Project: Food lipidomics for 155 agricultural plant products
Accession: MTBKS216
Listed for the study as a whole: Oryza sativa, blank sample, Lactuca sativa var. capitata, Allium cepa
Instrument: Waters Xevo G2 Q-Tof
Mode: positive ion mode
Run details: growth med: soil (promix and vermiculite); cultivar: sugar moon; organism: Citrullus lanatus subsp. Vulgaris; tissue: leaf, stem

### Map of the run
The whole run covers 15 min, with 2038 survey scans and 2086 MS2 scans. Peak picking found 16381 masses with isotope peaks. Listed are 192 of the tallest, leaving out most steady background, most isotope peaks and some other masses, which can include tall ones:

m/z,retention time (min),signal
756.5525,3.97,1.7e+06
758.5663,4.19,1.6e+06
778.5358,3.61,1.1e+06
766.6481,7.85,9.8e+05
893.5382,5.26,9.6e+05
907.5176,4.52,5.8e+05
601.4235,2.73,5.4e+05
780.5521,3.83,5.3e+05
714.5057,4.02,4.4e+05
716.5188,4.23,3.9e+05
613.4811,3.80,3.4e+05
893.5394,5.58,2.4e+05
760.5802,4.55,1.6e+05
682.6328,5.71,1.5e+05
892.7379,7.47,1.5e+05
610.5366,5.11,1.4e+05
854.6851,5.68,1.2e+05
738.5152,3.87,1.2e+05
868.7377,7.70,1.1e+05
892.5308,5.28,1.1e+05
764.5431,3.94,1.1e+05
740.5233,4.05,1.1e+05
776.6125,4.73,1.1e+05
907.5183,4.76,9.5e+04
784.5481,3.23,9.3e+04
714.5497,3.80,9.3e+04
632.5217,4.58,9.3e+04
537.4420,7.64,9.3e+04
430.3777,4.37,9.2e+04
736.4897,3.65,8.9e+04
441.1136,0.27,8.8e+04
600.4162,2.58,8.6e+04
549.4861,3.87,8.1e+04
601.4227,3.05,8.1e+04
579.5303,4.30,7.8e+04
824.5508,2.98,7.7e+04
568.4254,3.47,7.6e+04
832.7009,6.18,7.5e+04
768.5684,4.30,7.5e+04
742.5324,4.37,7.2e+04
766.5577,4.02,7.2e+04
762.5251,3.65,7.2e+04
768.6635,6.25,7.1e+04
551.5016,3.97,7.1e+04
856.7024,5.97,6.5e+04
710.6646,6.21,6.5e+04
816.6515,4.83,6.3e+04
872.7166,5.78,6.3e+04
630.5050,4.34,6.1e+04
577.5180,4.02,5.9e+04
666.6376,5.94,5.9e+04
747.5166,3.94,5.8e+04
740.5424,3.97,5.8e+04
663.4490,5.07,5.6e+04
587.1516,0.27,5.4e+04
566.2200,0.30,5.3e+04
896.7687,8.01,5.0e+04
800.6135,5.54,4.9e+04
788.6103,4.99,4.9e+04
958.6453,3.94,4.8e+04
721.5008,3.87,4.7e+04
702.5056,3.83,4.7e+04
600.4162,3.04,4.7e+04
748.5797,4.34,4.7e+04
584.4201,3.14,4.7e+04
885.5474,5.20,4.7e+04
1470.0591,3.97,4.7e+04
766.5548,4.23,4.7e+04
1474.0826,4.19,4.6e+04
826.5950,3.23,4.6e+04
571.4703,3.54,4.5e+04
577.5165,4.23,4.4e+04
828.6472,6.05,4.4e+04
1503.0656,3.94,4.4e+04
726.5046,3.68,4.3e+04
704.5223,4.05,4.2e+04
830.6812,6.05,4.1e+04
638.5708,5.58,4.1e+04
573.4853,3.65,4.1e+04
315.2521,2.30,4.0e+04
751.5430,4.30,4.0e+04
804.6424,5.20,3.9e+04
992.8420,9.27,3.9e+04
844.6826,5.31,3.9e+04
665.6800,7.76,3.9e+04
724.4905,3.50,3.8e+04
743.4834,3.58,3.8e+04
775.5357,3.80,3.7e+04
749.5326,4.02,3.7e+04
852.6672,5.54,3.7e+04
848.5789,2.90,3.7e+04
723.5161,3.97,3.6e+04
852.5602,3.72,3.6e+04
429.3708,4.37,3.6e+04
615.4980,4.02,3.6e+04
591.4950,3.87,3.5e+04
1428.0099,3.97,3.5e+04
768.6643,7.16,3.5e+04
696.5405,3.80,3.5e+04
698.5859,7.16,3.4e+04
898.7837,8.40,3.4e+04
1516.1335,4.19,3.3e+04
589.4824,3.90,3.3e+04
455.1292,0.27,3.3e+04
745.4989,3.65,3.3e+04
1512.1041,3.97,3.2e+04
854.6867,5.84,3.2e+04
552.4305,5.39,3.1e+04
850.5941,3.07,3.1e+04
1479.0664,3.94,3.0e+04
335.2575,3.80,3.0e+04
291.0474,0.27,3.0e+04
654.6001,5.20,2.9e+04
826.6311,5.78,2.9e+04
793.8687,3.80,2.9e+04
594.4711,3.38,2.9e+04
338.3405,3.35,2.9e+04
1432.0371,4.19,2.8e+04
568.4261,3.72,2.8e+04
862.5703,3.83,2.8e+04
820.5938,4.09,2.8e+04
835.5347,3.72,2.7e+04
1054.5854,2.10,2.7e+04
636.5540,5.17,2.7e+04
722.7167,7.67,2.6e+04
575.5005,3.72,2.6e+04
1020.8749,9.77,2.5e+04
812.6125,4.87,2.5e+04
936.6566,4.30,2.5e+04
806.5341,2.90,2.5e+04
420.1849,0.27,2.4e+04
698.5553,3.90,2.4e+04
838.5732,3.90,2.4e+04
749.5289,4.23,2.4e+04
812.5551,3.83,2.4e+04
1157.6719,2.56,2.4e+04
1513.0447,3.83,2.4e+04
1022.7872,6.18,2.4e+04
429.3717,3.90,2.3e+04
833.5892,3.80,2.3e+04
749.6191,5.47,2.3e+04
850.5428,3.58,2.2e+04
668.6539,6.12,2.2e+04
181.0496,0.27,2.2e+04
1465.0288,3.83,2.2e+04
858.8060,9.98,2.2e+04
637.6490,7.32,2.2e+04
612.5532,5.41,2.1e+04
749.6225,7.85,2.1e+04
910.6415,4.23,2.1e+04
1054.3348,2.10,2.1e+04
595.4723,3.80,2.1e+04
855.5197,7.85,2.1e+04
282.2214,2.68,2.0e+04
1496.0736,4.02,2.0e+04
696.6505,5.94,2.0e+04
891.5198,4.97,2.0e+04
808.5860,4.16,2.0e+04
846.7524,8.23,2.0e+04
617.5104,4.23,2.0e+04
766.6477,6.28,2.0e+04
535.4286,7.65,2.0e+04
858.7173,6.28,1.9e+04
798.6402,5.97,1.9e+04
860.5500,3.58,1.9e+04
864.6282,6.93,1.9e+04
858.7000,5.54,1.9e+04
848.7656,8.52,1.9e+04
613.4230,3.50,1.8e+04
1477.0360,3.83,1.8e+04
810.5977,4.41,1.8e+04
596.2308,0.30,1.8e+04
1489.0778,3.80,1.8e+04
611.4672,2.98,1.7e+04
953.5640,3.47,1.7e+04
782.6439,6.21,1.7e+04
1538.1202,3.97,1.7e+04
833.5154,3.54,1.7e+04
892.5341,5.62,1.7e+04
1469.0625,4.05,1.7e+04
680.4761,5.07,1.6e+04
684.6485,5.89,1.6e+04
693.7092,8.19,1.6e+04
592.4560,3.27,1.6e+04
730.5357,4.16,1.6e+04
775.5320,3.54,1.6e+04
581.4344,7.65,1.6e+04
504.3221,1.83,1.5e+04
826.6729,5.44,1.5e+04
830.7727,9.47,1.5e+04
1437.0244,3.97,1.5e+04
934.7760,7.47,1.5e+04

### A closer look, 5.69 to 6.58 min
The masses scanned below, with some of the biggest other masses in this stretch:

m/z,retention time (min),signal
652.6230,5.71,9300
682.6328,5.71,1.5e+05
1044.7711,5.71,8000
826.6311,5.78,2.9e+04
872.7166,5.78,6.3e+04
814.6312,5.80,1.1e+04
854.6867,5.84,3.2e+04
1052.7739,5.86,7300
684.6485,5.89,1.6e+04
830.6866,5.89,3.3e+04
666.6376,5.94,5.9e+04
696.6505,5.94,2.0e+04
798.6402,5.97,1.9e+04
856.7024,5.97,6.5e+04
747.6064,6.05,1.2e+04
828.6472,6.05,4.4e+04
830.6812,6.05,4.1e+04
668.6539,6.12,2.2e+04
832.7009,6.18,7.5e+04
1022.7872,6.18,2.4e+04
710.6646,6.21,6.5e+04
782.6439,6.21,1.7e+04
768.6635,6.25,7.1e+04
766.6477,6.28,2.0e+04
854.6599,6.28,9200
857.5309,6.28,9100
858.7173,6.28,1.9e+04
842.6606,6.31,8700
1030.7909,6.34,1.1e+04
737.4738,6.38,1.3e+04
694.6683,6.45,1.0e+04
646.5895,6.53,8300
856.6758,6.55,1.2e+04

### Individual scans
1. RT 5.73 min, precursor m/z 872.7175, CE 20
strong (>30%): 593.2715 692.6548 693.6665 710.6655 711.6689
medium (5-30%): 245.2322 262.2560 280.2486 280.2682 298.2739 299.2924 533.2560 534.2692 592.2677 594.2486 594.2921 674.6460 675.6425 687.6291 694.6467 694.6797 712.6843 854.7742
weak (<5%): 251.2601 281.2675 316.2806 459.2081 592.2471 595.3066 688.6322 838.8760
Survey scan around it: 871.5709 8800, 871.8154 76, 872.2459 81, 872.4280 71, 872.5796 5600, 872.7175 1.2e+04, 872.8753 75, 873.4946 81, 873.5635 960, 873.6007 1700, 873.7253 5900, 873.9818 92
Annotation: Ion C50H98NO10+, likely [M+H]+ of C50H97NO10; structure open. Likely class: Sphingolipids.
Peak formulas, by exact mass: 298.2739 C18H36NO2+ | 299.2924 C19H39O2+ | 674.6460 C44H84NO3+ | 675.6425 C48H83O+ | 692.6548 C44H86NO4+ | 694.6467 C47H84NO2+ | 694.6797 C48H88NO+ | 710.6655 C44H88NO5+ | 711.6689 C48H87O3+ | 712.6843 C44H90NO5+

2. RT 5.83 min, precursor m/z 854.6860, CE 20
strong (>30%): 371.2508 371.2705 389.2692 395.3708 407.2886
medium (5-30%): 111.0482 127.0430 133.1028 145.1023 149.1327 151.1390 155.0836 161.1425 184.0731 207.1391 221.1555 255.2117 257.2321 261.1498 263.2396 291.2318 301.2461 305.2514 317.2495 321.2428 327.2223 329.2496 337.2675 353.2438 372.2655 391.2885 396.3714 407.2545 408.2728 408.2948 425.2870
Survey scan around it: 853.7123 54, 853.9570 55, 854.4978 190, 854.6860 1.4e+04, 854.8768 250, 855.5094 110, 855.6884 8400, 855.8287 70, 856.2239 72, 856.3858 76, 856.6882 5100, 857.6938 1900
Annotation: Ion formula C53H92NO7+; adduct and structure open. Likely class: Steroids and steroid derivatives. This scan alone may not settle the call.
Peak formulas, by exact mass: 133.1028 C10H13+ | 145.1023 C11H13+ | 149.1327 C11H17+ | 207.1391 C13H19O2+ | 221.1555 C14H21O2+ | 255.2117 C19H27+ | 261.1498 C16H21O3+ | 263.2396 C18H31O+ | 291.2318 C19H31O2+ | 317.2495 C21H33O2+ | 321.2428 C20H33O3+ | 329.2496 C22H33O2+ | 353.2438 C24H33O2+ | 371.2705 C28H35+ | 389.2692 C24H37O4+ | 395.3708 C29H47+ | 407.2545 C27H35O3+

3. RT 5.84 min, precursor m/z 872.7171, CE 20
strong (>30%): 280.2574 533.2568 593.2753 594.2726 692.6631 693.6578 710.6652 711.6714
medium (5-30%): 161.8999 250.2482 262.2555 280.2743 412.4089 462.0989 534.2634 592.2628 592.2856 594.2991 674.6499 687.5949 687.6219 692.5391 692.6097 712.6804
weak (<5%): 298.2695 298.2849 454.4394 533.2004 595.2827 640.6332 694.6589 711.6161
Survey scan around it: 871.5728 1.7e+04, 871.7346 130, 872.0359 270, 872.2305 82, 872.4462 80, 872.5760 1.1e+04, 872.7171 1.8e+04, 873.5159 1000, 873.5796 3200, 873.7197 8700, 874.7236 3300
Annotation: Ion formula C50H98NO10+; adduct and structure open. This scan alone may not settle the call.

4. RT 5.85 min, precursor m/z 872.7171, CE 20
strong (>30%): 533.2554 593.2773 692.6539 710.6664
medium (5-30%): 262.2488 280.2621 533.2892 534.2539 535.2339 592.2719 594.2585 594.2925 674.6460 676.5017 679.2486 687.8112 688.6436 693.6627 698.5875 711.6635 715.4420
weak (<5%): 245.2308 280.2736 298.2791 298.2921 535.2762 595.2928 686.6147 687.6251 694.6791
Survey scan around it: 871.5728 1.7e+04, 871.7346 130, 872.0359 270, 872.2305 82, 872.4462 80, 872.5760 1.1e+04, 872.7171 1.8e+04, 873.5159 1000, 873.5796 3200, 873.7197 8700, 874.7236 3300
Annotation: Tentative composition C50H98NO10+.

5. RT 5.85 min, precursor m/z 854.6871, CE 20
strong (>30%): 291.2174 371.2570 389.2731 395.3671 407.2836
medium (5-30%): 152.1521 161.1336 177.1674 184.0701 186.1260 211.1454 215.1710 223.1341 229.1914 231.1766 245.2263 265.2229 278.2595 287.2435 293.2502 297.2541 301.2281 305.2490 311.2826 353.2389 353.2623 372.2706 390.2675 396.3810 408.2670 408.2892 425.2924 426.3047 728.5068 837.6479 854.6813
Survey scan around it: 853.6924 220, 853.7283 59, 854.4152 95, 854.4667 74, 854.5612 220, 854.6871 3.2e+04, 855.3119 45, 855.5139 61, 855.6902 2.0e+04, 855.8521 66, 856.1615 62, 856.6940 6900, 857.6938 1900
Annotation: Tentative composition C53H92NO7+. This scan alone may not settle the call.
Peak formulas, by exact mass: 161.1336 C12H17+ | 186.1260 C13H16N+ | 223.1341 C13H19O3+ | 231.1766 C16H23O+ | 245.2263 C18H29+ | 291.2174 C15H31O5+ | 293.2502 C19H33O2+ | 305.2490 C20H33O2+ | 371.2570 C24H35O3+ | 390.2675 C23H36NO4+ | 395.3671 C29H47+ | 396.3810 C25H50NO2+ | 408.2670 C30H34N+ | 426.3047 C27H40NO3+ | 854.6813 precursor

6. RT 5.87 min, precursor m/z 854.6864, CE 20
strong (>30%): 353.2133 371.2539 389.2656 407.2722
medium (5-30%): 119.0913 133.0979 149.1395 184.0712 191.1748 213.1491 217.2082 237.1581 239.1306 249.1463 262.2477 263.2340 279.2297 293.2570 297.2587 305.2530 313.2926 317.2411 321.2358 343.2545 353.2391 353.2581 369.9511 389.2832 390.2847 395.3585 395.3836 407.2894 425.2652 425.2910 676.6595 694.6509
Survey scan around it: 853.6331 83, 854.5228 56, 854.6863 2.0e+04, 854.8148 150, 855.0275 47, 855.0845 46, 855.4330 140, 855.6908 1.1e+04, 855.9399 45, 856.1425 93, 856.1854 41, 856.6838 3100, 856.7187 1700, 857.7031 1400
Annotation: Tentative composition C53H92NO7+. Likely class: Steroids and steroid derivatives. This scan alone may not settle the call.
Peak formulas, by exact mass: 213.1491 C12H21O3+ | 249.1463 C15H21O3+ | 263.2340 C18H31O+ | 279.2297 C18H31O2+ | 297.2587 C22H33+ | 353.2133 C23H29O3+ | 371.2539 C24H35O3+ | 389.2656 C24H37O4+ | 389.2832 C28H37O+ | 407.2722 C31H35+ | 425.2652 C27H37O4+ | 425.2910 C24H41O6+ | 676.6595 C44H86NO3+ | 694.6509 C47H84NO2+

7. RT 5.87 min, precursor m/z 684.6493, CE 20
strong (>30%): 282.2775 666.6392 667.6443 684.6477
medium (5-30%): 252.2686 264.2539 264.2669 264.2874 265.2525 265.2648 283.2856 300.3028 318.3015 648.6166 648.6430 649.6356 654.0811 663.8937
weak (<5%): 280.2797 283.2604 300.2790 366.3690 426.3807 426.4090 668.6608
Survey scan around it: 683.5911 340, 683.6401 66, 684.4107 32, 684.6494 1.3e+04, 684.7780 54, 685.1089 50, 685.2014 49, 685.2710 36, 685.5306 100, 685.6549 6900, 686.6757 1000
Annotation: Ion C42H86NO5+, likely [M+H]+ of C42H85NO5; structure open. Likely class: Sphingolipids.
Peak formulas, by exact mass: 252.2686 C17H34N+ | 264.2669 C18H34N+ | 265.2525 C18H33O+ | 282.2775 C18H36NO+ | 318.3015 C18H40NO3+ | 666.6392 C42H84NO4+ | 684.6477 precursor

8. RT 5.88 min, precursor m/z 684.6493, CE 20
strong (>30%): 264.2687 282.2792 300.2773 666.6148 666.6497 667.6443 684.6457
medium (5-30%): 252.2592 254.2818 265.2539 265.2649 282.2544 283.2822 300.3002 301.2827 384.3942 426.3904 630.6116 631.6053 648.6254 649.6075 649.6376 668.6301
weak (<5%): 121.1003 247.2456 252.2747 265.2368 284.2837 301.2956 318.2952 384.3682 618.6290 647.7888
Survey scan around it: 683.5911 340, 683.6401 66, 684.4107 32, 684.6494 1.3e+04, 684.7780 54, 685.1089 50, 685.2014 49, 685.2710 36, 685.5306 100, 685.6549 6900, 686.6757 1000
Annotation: Ion formula C42H86NO5+; adduct and structure open. Likely class: Sphingolipids. This scan alone may not settle the call.
Peak formulas, by exact mass: 254.2818 C17H36N+ | 264.2687 C18H34N+ | 265.2539 C18H33O+ | 282.2792 C18H36NO+ | 426.3904 C26H52NO3+ | 630.6116 C42H80NO2+ | 631.6053 C42H79O3+ | 648.6254 C42H82NO3+ | 649.6075 C42H81O4+ | 684.6457 precursor

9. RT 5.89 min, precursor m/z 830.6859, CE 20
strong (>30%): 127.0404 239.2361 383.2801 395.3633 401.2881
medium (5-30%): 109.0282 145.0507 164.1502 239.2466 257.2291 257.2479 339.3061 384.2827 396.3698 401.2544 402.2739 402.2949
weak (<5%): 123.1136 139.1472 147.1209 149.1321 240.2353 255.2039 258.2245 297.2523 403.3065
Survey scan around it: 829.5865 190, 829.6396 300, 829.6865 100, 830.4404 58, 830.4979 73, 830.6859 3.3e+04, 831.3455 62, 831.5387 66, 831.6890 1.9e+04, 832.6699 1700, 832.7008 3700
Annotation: Tentatively 16:0-Glc-Stigmasterol, CCCCCCCCCCCCCCCC(=O)OCC1OC(OC2CCC3(C)C(=CCC4C3CCC3(C)C(C(C)C=CC(CC)C(C)C)CCC43)C2)C(O)C(O)C1O or a related isomer (C51H88O7, [M+NH4]+). Likely class: Steroids and steroid derivatives. This scan alone may not settle the call.
Peak formulas, by exact mass: 109.0282 C6H5O2+ | 127.0404 C6H7O3+ | 145.0507 C6H9O4+ | 239.2361 C16H31O+ | 257.2291 C19H29+ | 257.2479 C16H33O2+ | 258.2245 C18H28N+ | 339.3061 C25H39+ | 383.2801 C22H39O5+ | 395.3633 C29H47+ | 401.2544 C21H37O7+

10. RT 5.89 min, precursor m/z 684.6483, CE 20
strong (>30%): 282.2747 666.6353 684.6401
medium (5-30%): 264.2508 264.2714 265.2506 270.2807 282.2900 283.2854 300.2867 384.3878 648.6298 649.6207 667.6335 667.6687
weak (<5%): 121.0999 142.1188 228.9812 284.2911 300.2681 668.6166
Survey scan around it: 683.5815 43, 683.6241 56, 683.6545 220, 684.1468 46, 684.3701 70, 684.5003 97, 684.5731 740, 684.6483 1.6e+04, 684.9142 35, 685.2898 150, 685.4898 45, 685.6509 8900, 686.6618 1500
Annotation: Neutral losses: H2O to 666.6353, 2 H2O to 648.6298.

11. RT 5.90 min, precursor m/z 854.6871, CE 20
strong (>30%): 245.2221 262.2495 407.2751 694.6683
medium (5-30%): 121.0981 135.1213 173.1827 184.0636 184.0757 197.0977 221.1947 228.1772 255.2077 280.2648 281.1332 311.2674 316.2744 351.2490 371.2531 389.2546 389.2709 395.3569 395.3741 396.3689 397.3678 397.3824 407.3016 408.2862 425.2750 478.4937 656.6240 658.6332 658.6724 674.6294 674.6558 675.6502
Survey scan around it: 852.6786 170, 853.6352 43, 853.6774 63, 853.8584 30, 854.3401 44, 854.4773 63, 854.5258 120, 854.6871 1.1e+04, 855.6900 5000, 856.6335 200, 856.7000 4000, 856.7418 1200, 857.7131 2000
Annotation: Tentative composition C53H92NO7+. Likely class: Steroids and steroid derivatives. This scan alone may not settle the call.
Peak formulas, by exact mass: 184.0757 C12H10NO+ | 197.0977 C14H13O+ | 228.1772 C16H22N+ | 280.2648 C18H34NO+ | 281.1332 C22H17+ | 389.2546 C20H37O7+ | 389.2709 C24H37O4+ | 397.3678 C25H49O3+ | 397.3824 C29H49+ | 407.3016 C21H43O7+ | 478.4937 C32H64NO+ | 656.6240 C40H82NO5+ | 674.6558 C48H84N+

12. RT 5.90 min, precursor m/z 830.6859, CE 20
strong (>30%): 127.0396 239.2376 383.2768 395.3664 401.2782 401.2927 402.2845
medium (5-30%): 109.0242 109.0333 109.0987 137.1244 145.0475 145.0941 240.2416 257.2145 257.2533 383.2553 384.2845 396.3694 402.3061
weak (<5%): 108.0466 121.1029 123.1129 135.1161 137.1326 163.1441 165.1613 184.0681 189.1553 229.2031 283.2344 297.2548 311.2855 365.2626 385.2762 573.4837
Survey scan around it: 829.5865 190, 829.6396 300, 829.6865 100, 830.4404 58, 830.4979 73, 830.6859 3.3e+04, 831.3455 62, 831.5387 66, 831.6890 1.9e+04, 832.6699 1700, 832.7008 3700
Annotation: Ion formula C51H92NO7+; adduct and structure open. Likely class: Steroids and steroid derivatives. This scan alone may not settle the call.
Peak formulas, by exact mass: 127.0396 C6H7O3+ | 135.1161 C10H15+ | 137.1326 C10H17+ | 239.2376 C16H31O+ | 297.2548 C22H33+ | 383.2553 C25H35O3+ | 395.3664 C29H47+ | 573.4837 C37H65O4+

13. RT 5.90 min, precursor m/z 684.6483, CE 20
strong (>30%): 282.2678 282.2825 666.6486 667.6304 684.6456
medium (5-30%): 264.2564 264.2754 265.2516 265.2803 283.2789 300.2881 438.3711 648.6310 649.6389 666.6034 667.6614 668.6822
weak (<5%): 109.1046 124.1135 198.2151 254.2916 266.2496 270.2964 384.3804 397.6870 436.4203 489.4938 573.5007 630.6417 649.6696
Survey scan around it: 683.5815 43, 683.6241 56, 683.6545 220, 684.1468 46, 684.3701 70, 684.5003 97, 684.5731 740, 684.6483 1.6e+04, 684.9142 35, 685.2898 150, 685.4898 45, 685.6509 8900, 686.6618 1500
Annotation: Ion formula C42H86NO5+; adduct and structure open. Much of the strong signal is not assigned to this ion.

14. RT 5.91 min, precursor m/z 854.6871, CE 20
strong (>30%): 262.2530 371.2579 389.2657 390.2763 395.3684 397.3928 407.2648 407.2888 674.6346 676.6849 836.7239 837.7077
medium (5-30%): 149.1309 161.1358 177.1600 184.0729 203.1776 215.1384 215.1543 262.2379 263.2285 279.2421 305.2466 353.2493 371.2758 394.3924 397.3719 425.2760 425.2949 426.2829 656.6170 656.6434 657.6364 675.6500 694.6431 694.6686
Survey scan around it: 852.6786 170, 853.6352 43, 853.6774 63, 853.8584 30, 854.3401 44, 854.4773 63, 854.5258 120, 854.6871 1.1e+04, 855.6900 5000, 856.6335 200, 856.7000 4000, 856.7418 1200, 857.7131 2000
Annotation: Tentative composition C53H92NO7+. Likely class: Steroids and steroid derivatives. This scan alone may not settle the call.
Peak formulas, by exact mass: 149.1309 C11H17+ | 203.1776 C15H23+ | 262.2379 C14H32NO3+ | 262.2530 C18H32N+ | 305.2466 C20H33O2+ | 353.2493 C24H33O2+ | 371.2579 C24H35O3+ | 389.2657 C24H37O4+ | 395.3684 C29H47+ | 674.6346 C40H84NO6+ | 675.6500 C48H83O+

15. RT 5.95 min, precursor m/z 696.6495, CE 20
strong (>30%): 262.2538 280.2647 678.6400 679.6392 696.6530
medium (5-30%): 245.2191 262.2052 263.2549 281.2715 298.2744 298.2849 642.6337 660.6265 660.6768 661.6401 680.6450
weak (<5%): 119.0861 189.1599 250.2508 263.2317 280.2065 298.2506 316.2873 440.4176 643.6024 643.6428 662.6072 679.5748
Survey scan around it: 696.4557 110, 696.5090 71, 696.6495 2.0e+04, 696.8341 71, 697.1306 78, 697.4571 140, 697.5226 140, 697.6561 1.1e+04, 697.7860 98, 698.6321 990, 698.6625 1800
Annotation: Ion C43H86NO5+, likely [M+H]+ of C43H85NO5; structure open. Likely class: Sphingolipids.
Peak formulas, by exact mass: 262.2538 C18H32N+ | 280.2647 C18H34NO+ | 298.2744 C18H36NO2+ | 642.6337 C40H84NO4+ | 643.6024 C43H79O3+ | 660.6265 C43H82NO3+ | 678.6400 C43H84NO4+ | 696.6530 precursor

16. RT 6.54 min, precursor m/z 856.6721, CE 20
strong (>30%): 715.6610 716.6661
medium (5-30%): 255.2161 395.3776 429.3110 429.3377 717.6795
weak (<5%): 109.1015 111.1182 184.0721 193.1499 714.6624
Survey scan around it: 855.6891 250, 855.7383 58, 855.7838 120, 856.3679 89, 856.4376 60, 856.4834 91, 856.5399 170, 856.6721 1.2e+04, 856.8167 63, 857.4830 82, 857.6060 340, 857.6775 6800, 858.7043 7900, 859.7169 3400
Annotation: Ion formula C49H95NO8P+; adduct and structure open. Likely class: Glycerophospholipids. This scan alone may not settle the call.
Peak formulas, by exact mass: 429.3377 C28H45O3+ | 715.6610 C47H87O4+ | 716.6661 C43H91NO4P+ | 717.6795 C47H89O4+

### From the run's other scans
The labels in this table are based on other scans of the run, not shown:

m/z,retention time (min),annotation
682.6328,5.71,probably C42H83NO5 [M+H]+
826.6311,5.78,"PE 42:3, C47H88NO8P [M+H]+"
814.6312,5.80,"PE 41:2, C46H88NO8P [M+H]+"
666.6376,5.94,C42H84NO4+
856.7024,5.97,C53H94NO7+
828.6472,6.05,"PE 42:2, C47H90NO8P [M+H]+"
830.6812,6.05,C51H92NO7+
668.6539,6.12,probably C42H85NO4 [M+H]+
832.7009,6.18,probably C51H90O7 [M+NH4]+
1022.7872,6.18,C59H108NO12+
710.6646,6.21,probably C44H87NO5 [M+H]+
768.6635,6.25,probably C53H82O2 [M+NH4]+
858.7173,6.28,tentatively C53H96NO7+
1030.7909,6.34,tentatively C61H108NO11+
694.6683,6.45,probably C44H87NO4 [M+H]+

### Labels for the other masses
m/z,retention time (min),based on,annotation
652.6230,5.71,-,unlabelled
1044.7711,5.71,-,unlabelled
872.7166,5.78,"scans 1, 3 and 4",probably C50H97NO10 [M+H]+
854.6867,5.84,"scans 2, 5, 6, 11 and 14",probably C53H92NO7+
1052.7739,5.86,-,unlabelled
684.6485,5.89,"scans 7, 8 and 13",probably C42H85NO5 [M+H]+
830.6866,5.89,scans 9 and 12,"tentatively 16:0-Glc-Stigmasterol or an isomer, C51H88O7 [M+NH4]+"
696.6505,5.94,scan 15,probably C43H85NO5 [M+H]+
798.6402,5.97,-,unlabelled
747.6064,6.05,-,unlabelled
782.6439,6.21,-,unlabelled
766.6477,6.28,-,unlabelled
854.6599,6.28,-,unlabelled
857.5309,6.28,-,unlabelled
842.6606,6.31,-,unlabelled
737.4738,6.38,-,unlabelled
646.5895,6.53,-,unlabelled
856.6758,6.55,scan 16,probably C49H95NO8P+